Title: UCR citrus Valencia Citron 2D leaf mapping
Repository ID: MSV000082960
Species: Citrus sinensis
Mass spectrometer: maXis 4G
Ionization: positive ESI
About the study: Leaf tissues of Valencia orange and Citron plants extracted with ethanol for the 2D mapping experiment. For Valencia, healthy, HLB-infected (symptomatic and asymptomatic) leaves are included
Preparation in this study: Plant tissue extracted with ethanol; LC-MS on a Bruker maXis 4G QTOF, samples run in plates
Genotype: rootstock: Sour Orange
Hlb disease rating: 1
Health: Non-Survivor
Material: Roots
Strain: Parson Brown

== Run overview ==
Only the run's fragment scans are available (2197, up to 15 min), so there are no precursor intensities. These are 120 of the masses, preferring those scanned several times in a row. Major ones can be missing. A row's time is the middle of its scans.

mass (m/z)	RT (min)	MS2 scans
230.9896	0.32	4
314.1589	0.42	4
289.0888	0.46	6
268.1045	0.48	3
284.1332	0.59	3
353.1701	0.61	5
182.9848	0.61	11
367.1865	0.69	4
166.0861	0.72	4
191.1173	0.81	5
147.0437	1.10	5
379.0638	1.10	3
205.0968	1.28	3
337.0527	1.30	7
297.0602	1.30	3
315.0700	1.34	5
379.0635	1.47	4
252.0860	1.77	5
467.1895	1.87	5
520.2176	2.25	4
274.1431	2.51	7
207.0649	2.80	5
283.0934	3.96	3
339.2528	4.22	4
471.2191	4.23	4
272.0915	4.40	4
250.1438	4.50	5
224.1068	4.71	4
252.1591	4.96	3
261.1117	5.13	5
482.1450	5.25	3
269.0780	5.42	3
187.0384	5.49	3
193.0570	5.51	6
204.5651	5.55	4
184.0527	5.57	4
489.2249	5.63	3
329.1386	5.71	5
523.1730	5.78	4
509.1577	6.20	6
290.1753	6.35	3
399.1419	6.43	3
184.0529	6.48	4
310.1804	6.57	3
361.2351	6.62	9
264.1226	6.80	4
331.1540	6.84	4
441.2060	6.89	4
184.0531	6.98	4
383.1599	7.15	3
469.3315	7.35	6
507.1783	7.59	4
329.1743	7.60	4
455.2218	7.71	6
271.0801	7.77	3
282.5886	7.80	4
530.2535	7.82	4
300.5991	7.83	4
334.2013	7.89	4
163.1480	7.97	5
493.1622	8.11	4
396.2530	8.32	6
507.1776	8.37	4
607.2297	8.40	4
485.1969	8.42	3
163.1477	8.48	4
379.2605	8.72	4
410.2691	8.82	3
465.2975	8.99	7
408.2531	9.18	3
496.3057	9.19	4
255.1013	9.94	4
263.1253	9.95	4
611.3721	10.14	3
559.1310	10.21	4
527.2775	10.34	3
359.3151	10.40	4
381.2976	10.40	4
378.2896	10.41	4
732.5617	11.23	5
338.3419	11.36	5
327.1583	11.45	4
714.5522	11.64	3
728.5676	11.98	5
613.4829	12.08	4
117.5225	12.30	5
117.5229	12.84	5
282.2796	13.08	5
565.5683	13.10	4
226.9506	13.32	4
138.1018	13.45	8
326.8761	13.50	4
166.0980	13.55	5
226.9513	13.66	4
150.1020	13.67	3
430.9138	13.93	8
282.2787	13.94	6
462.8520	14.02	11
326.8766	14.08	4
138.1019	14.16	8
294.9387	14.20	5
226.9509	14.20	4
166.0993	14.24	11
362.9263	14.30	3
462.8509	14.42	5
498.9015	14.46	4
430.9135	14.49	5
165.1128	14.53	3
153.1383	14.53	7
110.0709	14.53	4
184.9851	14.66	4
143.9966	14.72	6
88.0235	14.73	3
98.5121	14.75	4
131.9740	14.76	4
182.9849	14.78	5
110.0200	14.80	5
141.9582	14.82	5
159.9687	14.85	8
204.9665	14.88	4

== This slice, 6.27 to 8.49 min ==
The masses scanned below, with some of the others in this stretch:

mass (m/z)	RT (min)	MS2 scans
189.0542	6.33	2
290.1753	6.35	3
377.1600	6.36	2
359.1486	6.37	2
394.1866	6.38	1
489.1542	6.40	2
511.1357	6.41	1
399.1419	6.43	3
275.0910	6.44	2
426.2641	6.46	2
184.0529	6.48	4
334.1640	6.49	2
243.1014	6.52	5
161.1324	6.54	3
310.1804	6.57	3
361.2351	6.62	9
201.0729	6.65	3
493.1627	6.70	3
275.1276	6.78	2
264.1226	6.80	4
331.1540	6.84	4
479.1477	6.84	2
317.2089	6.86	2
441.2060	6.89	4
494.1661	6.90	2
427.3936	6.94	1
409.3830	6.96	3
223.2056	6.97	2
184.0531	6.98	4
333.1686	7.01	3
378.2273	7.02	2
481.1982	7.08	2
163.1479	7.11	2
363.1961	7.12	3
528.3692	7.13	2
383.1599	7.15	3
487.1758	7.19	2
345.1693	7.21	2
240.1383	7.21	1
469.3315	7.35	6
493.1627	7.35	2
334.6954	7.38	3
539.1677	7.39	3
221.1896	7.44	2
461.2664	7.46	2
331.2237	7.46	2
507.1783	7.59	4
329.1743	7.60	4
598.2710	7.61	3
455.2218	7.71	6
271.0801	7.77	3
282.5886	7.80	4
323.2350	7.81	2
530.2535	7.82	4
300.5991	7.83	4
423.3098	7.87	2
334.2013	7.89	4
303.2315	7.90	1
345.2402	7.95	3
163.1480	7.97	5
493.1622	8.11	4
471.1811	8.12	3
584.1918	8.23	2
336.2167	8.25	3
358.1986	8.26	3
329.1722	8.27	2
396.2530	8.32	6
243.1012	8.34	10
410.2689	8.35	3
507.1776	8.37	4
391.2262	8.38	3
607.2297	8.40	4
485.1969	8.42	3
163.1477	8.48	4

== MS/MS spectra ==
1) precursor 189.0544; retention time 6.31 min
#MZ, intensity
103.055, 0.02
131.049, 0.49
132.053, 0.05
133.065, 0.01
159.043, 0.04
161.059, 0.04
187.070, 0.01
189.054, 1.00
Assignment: Composition C11H9O3+; not identified further. (p = 1.00).
Annotated peaks:
- 103.055 C8H7+ (loss of C3H2O3)
- 131.049 C9H7O+ (loss of C2H2O2)
- 159.043 C10H7O2+ (loss of CH2O)
- 161.059 C10H9O2+ (loss of CO)
- 189.054 C11H9O3+ precursor

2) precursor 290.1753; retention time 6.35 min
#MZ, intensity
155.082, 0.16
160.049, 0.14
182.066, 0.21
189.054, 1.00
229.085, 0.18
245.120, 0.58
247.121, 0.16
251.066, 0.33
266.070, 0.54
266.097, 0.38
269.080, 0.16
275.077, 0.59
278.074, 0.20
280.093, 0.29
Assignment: Best ion formula, uncertain: C17H24NO3+. Much of the strong signal is not assigned to this ion.

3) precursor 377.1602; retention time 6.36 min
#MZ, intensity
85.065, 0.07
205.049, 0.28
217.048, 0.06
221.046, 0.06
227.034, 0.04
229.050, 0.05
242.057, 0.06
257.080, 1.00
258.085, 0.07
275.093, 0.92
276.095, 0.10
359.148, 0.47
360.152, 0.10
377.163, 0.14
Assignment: Likely formula C20H24O7 ([M+H]+, ion C20H25O7+). (p = 0.98). Class: Coumarins and derivatives.
Annotated peaks:
- 85.065 C5H9O+
- 205.049 C11H9O4+
- 217.048 C12H9O4+
- 221.046 C11H9O5+
- 229.050 C13H9O4+
- 257.080 C15H13O4+
- 275.093 C15H15O5+
- 359.148 C20H23O6+ (loss of H2O)
- 377.163 C20H25O7+ precursor

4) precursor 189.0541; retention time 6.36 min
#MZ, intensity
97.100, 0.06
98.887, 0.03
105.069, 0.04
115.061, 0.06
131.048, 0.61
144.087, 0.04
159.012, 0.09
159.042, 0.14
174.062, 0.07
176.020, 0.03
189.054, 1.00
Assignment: Best ion formula, uncertain: C11H9O3+. (p = 0.73).
Ranked candidates for C11H8O3 [M+H]+:
- benzo[g][1,3]benzodioxol-7-ol, Oc1ccc2c3c(ccc2c1)OCO3, p=0.13
- Oc1ccc2c3c(cccc13)OCO2, p=0.05
- C=C1CC2(C3C#C3)OCOC2=CC1=O, p=0.05
- C1=CC2OC1c1cc3c(cc12)OCO3, p=0.03
- something else, p=0.74
Annotated peaks:
- 105.069 C8H9+ (loss of C3O3)
- 131.048 C9H7O+ (loss of C2H2O2)
- 189.054 C11H9O3+ precursor

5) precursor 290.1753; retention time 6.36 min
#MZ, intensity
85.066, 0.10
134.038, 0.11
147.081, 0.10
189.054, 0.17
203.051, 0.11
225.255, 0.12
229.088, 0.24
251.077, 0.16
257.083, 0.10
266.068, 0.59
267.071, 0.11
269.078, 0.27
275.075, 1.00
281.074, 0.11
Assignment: Composition C17H24NO3+; not identified further. A better scan would help confirm this. Much of the strong signal is not assigned to this ion.

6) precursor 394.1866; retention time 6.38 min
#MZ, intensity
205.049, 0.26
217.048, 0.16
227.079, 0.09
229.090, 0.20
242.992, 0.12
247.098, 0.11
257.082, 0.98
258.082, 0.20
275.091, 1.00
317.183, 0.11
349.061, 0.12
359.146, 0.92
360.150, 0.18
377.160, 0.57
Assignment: Comes out with scan 3, and together they fit one molecule, C20H24O7, as [M+H]+ there and [M+NH4]+ here. The ion is then C20H28NO7+.
Ranked candidates for C20H24O7 [M+NH4]+:
- Grandmarin isovalerate, COc1cc2c(c3oc(=O)ccc13)C(O)C(OC(=O)CC(C)C)C(C)(C)O2, p=0.06
- COc1ccc2ccc(=O)oc2c1C1OC1C(C)(O)COC(=O)CC(C)C, p=0.04
- something else, p=0.90
Annotated peaks:
- 205.049 C11H9O4+
- 217.048 C12H9O4+
- 247.098 C14H15O4+
- 275.091 C15H15O5+
- 359.146 C20H23O6+ (loss of H2O + NH3)
- 377.160 C20H25O7+ (loss of NH3)

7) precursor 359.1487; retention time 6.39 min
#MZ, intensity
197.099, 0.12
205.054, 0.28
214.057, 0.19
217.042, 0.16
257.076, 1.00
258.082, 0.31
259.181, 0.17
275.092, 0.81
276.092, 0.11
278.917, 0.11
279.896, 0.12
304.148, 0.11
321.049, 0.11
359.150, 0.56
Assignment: Elutes with scan 3, and the two masses fit one molecule, C20H24O7, as [M+H]+ there and [M+H-H2O]+ here. So this ion is probably C20H23O6+.

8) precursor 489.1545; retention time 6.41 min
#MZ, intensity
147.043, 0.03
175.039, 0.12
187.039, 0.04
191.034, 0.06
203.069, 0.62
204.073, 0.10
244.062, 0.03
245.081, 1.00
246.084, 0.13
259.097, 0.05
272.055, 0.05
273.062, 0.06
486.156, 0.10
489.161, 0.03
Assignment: Composition C28H25O8+; not identified further. (p = 0.97). Class: Coumarins and derivatives.
Annotated peaks:
- 175.039 C10H7O3+
- 191.034 C10H7O4+
- 203.069 C12H11O3+
- 245.081 C14H13O4+
- 259.097 C15H15O4+
- 273.062 C11H13O8+

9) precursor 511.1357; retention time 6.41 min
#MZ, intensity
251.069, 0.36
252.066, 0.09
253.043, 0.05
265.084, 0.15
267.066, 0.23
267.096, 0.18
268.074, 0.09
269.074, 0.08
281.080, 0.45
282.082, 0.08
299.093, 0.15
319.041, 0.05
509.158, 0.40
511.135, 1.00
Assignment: Composition C28H24NaO8+; not identified further. Another ion of the same compound would help confirm this. (p = 0.95).
Annotated peaks:
- 267.066 C16H11O4+
- 267.096 C15H16NaO3+
- 299.093 C17H15O5+
- 319.041 C13H12NaO8+
- 511.135 C28H24NaO8+ precursor

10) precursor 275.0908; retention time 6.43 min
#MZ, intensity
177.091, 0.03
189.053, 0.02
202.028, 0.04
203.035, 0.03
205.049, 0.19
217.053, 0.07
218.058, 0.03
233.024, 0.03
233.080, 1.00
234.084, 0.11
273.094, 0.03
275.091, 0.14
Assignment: Composition C15H15O5+; not identified further. (p = 1.00).
Annotated peaks:
- 205.049 C11H9O4+ (loss of C4H6O)
- 233.080 C13H13O4+ (loss of C2H2O)
- 275.091 C15H15O5+ precursor

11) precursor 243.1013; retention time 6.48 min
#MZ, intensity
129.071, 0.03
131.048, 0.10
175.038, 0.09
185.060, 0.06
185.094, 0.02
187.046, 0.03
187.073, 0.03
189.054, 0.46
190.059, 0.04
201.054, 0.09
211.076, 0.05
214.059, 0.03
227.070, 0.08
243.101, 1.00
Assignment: Composition C15H15O3+; not identified further. (p = 1.00). Class: Coumarins and derivatives.
Annotated peaks:
- 129.071 C10H9+
- 131.048 C9H7O+
- 175.038 C10H7O3+ (loss of C5H8)
- 185.060 C12H9O2+ (loss of C3H6O)
- 189.054 C11H9O3+ (loss of C4H6)
- 201.054 C12H9O3+ (loss of C3H6)
- 211.076 C14H11O2+ (loss of CH4O)
- 227.070 C14H11O3+ (loss of CH4)
- 243.101 C15H15O3+ precursor

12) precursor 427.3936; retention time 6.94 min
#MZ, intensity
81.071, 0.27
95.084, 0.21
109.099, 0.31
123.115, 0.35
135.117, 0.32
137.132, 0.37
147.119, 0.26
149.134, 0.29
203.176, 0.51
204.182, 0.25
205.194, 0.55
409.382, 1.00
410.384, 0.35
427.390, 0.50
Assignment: Composition C30H51O+; not identified further. (p = 1.00).
Ranked candidates for C30H50O [M+H]+:
- 3-Epilupeol, C=C(C)C1CCC2(C)CCC3(C)C(CCC4C5(C)CCC(O)C(C)(C)C5CCC43C)C12, p=0.07
- lanosterol, CC(C)=CCCC(C)C1CCC2(C)C3=C(CCC12C)C1(C)CCC(O)C(C)(C)C1CC3, p=0.05
- something else, p=0.88
Annotated peaks:
- 81.071 C6H9+
- 123.115 C9H15+
- 135.117 C10H15+
- 137.132 C10H17+
- 205.194 C15H25+
- 409.382 C30H49+ (loss of H2O)
- 427.390 C30H51O+ precursor

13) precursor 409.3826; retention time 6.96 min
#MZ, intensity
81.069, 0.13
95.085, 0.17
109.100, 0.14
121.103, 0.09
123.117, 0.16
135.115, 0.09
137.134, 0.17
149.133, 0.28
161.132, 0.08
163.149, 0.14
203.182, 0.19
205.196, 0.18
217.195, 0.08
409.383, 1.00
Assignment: Composition C30H49+; not identified further. (p = 1.00).
Annotated peaks:
- 81.069 C6H9+
- 95.085 C7H11+
- 109.100 C8H13+
- 123.117 C9H15+
- 135.115 C10H15+
- 137.134 C10H17+
- 149.133 C11H17+
- 161.132 C12H17+
- 163.149 C12H19+
- 205.196 C15H25+
- 217.195 C16H25+
- 409.383 C30H49+ precursor

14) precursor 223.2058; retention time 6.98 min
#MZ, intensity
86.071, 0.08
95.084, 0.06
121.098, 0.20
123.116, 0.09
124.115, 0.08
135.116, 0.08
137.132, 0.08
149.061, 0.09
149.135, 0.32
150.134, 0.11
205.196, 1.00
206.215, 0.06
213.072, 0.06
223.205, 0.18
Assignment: Likely formula C15H26O ([M+H]+, ion C15H27O+). (p = 0.96).
Ranked candidates for C15H26O [M+H]+:
- Guaiol(-), CC1CCC(C(C)(C)O)CC2=C1CCC2C, p=0.34
- Patchoulol, CC1CCC2(O)C(C)(C)C3CCC2(C)C1C3, p=0.07
- something else, p=0.59
Annotated peaks:
- 95.084 C7H11+
- 123.116 C9H15+
- 135.116 C10H15+ (loss of C5H12O)
- 137.132 C10H17+ (loss of C5H10O)
- 205.196 C15H25+ (loss of H2O)
- 223.205 C15H27O+ precursor

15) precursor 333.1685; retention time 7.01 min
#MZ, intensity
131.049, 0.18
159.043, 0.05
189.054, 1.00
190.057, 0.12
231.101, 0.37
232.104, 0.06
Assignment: Likely formula C19H24O5 ([M+H]+, ion C19H25O5+). (p = 1.00). Class: Coumarins and derivatives.
Annotated peaks:
- 131.049 C9H7O+
- 159.043 C10H7O2+
- 189.054 C11H9O3+
- 231.101 C14H15O3+

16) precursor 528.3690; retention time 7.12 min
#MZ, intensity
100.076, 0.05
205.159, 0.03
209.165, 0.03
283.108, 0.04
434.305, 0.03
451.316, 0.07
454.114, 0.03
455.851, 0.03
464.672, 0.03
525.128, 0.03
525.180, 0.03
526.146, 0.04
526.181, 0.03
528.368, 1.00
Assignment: Unknown.

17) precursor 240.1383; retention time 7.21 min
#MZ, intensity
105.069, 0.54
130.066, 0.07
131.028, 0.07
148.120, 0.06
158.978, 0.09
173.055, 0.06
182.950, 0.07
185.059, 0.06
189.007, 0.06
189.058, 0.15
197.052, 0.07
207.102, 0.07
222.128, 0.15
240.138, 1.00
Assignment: Likely formula C16H17NO ([M+H]+, ion C16H18NO+).

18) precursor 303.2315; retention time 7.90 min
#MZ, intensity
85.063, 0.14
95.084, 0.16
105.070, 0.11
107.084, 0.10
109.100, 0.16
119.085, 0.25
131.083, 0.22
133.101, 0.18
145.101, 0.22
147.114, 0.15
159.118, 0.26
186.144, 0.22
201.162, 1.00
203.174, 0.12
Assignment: Composition C20H31O2+; not identified further. (p = 0.98). Class: Prenol lipids.
Annotated peaks:
- 95.084 C7H11+
- 105.070 C8H9+
- 107.084 C8H11+
- 109.100 C8H13+
- 119.085 C9H11+
- 133.101 C10H13+
- 145.101 C11H13+
- 159.118 C12H15+
- 201.162 C15H21+

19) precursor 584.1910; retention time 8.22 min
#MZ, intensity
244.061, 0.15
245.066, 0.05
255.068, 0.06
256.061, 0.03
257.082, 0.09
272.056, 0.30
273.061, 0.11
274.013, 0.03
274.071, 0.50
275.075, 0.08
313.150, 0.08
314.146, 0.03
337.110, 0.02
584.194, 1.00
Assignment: Composition C33H30NO9+; not identified further. (p = 0.92).
Annotated peaks:
- 244.061 C13H10NO4+
- 256.061 C14H10NO4+
- 257.082 C15H13O4+
- 272.056 C14H10NO5+
- 274.071 C14H12NO5+
- 584.194 C33H30NO9+ precursor

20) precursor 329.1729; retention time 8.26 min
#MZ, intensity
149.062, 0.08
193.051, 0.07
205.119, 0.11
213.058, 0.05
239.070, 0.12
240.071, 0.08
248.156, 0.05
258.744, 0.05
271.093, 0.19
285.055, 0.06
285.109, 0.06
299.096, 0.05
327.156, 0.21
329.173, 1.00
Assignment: Best ion formula, uncertain: C18H26NaO4+. A better scan would help confirm this.

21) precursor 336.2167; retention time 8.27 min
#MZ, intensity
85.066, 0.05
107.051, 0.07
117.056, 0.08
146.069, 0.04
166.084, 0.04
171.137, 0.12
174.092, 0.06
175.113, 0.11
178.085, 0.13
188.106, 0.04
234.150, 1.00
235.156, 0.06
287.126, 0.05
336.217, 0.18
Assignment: Likely formula C19H29NO4 ([M+H]+, ion C19H30NO4+). (p = 0.88).
Annotated peaks:
- 85.066 C5H9O+
- 117.056 C5H9O3+
- 171.137 C10H19O2+
- 174.092 C11H12NO+
- 175.113 C12H15O+
- 178.085 C10H12NO2+
- 188.106 C12H14NO+
- 234.150 C14H20NO2+
- 336.217 C19H30NO4+ precursor

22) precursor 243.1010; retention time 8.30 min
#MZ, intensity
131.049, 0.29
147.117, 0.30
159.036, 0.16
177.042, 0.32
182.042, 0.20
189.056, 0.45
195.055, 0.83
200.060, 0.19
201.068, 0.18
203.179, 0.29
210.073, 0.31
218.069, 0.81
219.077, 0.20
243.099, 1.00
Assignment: Best ion formula, uncertain: C15H15O3+. A better scan would help confirm this. Much of the strong signal is not assigned to this ion.

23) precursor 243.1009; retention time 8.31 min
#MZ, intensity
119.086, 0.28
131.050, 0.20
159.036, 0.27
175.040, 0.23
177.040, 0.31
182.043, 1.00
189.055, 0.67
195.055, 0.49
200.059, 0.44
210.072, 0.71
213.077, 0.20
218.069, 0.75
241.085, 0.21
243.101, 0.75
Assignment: Best ion formula, uncertain: C15H15O3+. A better scan would help confirm this. Much of the strong signal is not assigned to this ion.

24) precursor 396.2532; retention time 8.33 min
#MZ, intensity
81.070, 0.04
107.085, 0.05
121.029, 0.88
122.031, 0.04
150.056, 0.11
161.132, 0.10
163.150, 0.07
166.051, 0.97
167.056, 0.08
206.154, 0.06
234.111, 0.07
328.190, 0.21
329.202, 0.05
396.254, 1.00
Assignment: Best ion formula, uncertain: C25H34NO3+. (p = 0.89).
Annotated peaks:
- 81.070 C6H9+
- 107.085 C8H11+
- 121.029 C7H5O2+
- 150.056 C8H8NO2+
- 161.132 C12H17+
- 166.051 C8H8NO3+
- 206.154 C13H20NO+
- 234.111 C13H16NO3+
- 328.190 C20H26NO3+ (loss of C5H8)
- 396.254 C25H34NO3+ precursor

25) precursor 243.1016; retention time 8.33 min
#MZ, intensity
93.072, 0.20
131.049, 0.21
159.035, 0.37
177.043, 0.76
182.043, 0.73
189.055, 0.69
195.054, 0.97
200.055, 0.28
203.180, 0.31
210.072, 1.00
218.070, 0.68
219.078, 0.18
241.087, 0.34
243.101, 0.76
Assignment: Best ion formula, uncertain: C15H15O3+. A better scan would help confirm this. Much of the strong signal is not assigned to this ion.

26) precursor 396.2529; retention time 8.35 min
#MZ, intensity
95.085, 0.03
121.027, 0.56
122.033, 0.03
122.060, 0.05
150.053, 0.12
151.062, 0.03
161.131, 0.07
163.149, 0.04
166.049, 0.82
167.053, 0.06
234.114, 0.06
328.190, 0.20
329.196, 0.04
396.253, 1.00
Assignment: Best ion formula, uncertain: C25H34NO3+. (p = 0.89).
Annotated peaks:
- 121.027 C7H5O2+
- 122.060 C7H8NO+
- 150.053 C8H8NO2+
- 161.131 C12H17+
- 163.149 C12H19+
- 166.049 C8H8NO3+
- 234.114 C13H16NO3+
- 328.190 C20H26NO3+ (loss of C5H8)
- 396.253 C25H34NO3+ precursor

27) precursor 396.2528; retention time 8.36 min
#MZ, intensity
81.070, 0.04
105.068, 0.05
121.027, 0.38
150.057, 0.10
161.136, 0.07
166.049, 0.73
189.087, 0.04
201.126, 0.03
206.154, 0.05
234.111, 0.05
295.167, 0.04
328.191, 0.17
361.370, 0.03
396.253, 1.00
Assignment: Best ion formula, uncertain: C25H34NO3+. (p = 0.89).
Annotated peaks:
- 81.070 C6H9+
- 105.068 C8H9+
- 121.027 C7H5O2+
- 166.049 C8H8NO3+
- 201.126 C14H17O+
- 206.154 C13H20NO+
- 234.111 C13H16NO3+
- 295.167 C20H23O2+
- 328.191 C20H26NO3+ (loss of C5H8)

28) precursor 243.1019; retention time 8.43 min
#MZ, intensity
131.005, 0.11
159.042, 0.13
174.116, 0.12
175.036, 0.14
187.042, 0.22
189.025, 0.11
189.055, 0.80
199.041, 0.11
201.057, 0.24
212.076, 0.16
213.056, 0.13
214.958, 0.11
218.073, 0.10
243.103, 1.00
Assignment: Composition C15H15O3+; not identified further.

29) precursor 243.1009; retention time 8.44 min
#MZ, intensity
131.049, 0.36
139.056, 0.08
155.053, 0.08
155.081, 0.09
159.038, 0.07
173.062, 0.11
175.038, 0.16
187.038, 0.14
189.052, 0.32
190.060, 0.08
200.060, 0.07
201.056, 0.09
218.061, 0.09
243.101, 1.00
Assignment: Composition C15H15O3+; not identified further.

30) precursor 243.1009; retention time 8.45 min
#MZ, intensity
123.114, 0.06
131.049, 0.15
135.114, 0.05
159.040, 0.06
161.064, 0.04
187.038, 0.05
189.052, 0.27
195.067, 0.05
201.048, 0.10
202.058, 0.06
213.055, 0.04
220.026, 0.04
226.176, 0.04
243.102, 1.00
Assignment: Composition C15H15O3+; not identified further.

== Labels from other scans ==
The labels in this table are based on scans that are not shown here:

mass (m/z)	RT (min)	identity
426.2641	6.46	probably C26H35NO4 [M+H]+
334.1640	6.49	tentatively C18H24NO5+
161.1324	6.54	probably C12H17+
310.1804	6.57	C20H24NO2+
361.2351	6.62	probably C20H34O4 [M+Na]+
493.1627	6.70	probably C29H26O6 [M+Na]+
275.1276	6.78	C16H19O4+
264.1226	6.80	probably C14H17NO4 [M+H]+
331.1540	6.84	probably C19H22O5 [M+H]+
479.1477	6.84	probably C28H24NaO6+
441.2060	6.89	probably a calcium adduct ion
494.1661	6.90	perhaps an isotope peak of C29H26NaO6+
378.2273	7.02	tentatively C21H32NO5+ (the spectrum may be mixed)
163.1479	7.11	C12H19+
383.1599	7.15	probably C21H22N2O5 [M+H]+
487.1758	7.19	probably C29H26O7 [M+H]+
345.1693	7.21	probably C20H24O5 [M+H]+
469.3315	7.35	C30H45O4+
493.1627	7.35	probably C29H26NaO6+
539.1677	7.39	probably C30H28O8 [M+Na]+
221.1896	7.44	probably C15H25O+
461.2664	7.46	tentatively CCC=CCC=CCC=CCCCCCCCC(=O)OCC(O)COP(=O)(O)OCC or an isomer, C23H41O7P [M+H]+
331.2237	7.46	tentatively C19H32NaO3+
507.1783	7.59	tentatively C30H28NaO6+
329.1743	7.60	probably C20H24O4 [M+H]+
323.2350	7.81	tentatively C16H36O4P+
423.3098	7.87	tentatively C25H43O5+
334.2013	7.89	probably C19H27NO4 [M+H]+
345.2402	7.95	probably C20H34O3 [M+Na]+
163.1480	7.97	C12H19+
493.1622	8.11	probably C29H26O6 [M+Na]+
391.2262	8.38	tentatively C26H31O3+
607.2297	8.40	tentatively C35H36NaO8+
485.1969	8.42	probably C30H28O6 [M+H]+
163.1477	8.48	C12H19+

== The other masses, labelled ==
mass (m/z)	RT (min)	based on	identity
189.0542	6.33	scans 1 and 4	C11H9O3+
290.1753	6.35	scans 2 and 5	tentatively C17H24NO3+ (the spectrum may be mixed)
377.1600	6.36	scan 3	probably C20H24O7 [M+H]+
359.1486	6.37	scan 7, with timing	probably [M+H-H2O]+ of the molecule that gives 377.1600 (C20H24O7)
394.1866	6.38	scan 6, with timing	probably [M+NH4]+ of the molecule that gives 377.1600 (C20H24O7)
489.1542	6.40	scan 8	C28H25O8+
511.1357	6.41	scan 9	probably C28H24NaO8+
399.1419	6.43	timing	probably [M+Na]+ of the molecule that gives 377.1600 (C20H24O7)
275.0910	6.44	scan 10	C15H15O5+
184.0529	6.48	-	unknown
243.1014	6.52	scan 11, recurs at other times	C15H15O3+ (perhaps background, or a peak's tail)
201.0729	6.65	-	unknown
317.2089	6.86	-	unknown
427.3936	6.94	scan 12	C30H51O+
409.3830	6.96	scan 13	C30H49+
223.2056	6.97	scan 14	probably C15H26O [M+H]+
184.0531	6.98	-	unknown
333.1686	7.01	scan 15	probably C19H24O5 [M+H]+
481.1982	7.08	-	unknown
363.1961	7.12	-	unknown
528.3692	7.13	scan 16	unknown
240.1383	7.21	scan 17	probably C16H17NO [M+H]+
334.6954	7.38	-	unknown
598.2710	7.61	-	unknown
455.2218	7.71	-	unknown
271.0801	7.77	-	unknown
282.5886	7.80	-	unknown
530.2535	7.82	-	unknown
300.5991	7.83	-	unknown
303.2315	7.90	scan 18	C20H31O2+
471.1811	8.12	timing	probably [M+H]+ of the molecule that gives 493.1622 (C29H26O6)
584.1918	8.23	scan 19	C33H30NO9+
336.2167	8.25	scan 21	probably C19H29NO4 [M+H]+
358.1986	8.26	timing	probably [M+Na]+ of the molecule that gives 336.2167 (C19H29NO4)
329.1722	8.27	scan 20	tentatively C18H26NaO4+
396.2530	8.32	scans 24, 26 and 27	tentatively C25H34NO3+
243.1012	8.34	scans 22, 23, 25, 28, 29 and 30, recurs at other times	tentatively C15H15O3+ (the spectrum may be mixed) (perhaps background, or a peak's tail)
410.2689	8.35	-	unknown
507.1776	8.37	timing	probably [M+Na]+ of the molecule that gives 485.1969 (C30H28O6)

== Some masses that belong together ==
- At 6.36 min, 4 masses probably come from one molecule, C20H24O7: 377.1600 [M+H]+, 399.1419 [M+Na]+, 394.1866 [M+NH4]+ and 359.1486 [M+H-H2O]+.
- At 8.11 min, 2 masses probably come from one molecule, C29H26O6: 493.1622 [M+Na]+ and 471.1811 [M+H]+.
- At 8.25 min, 2 masses probably come from one molecule, C19H29NO4: 336.2167 [M+H]+ and 358.1986 [M+Na]+.
- At 8.42 min, 2 masses probably come from one molecule, C30H28O6: 485.1969 [M+H]+ and 507.1776 [M+Na]+.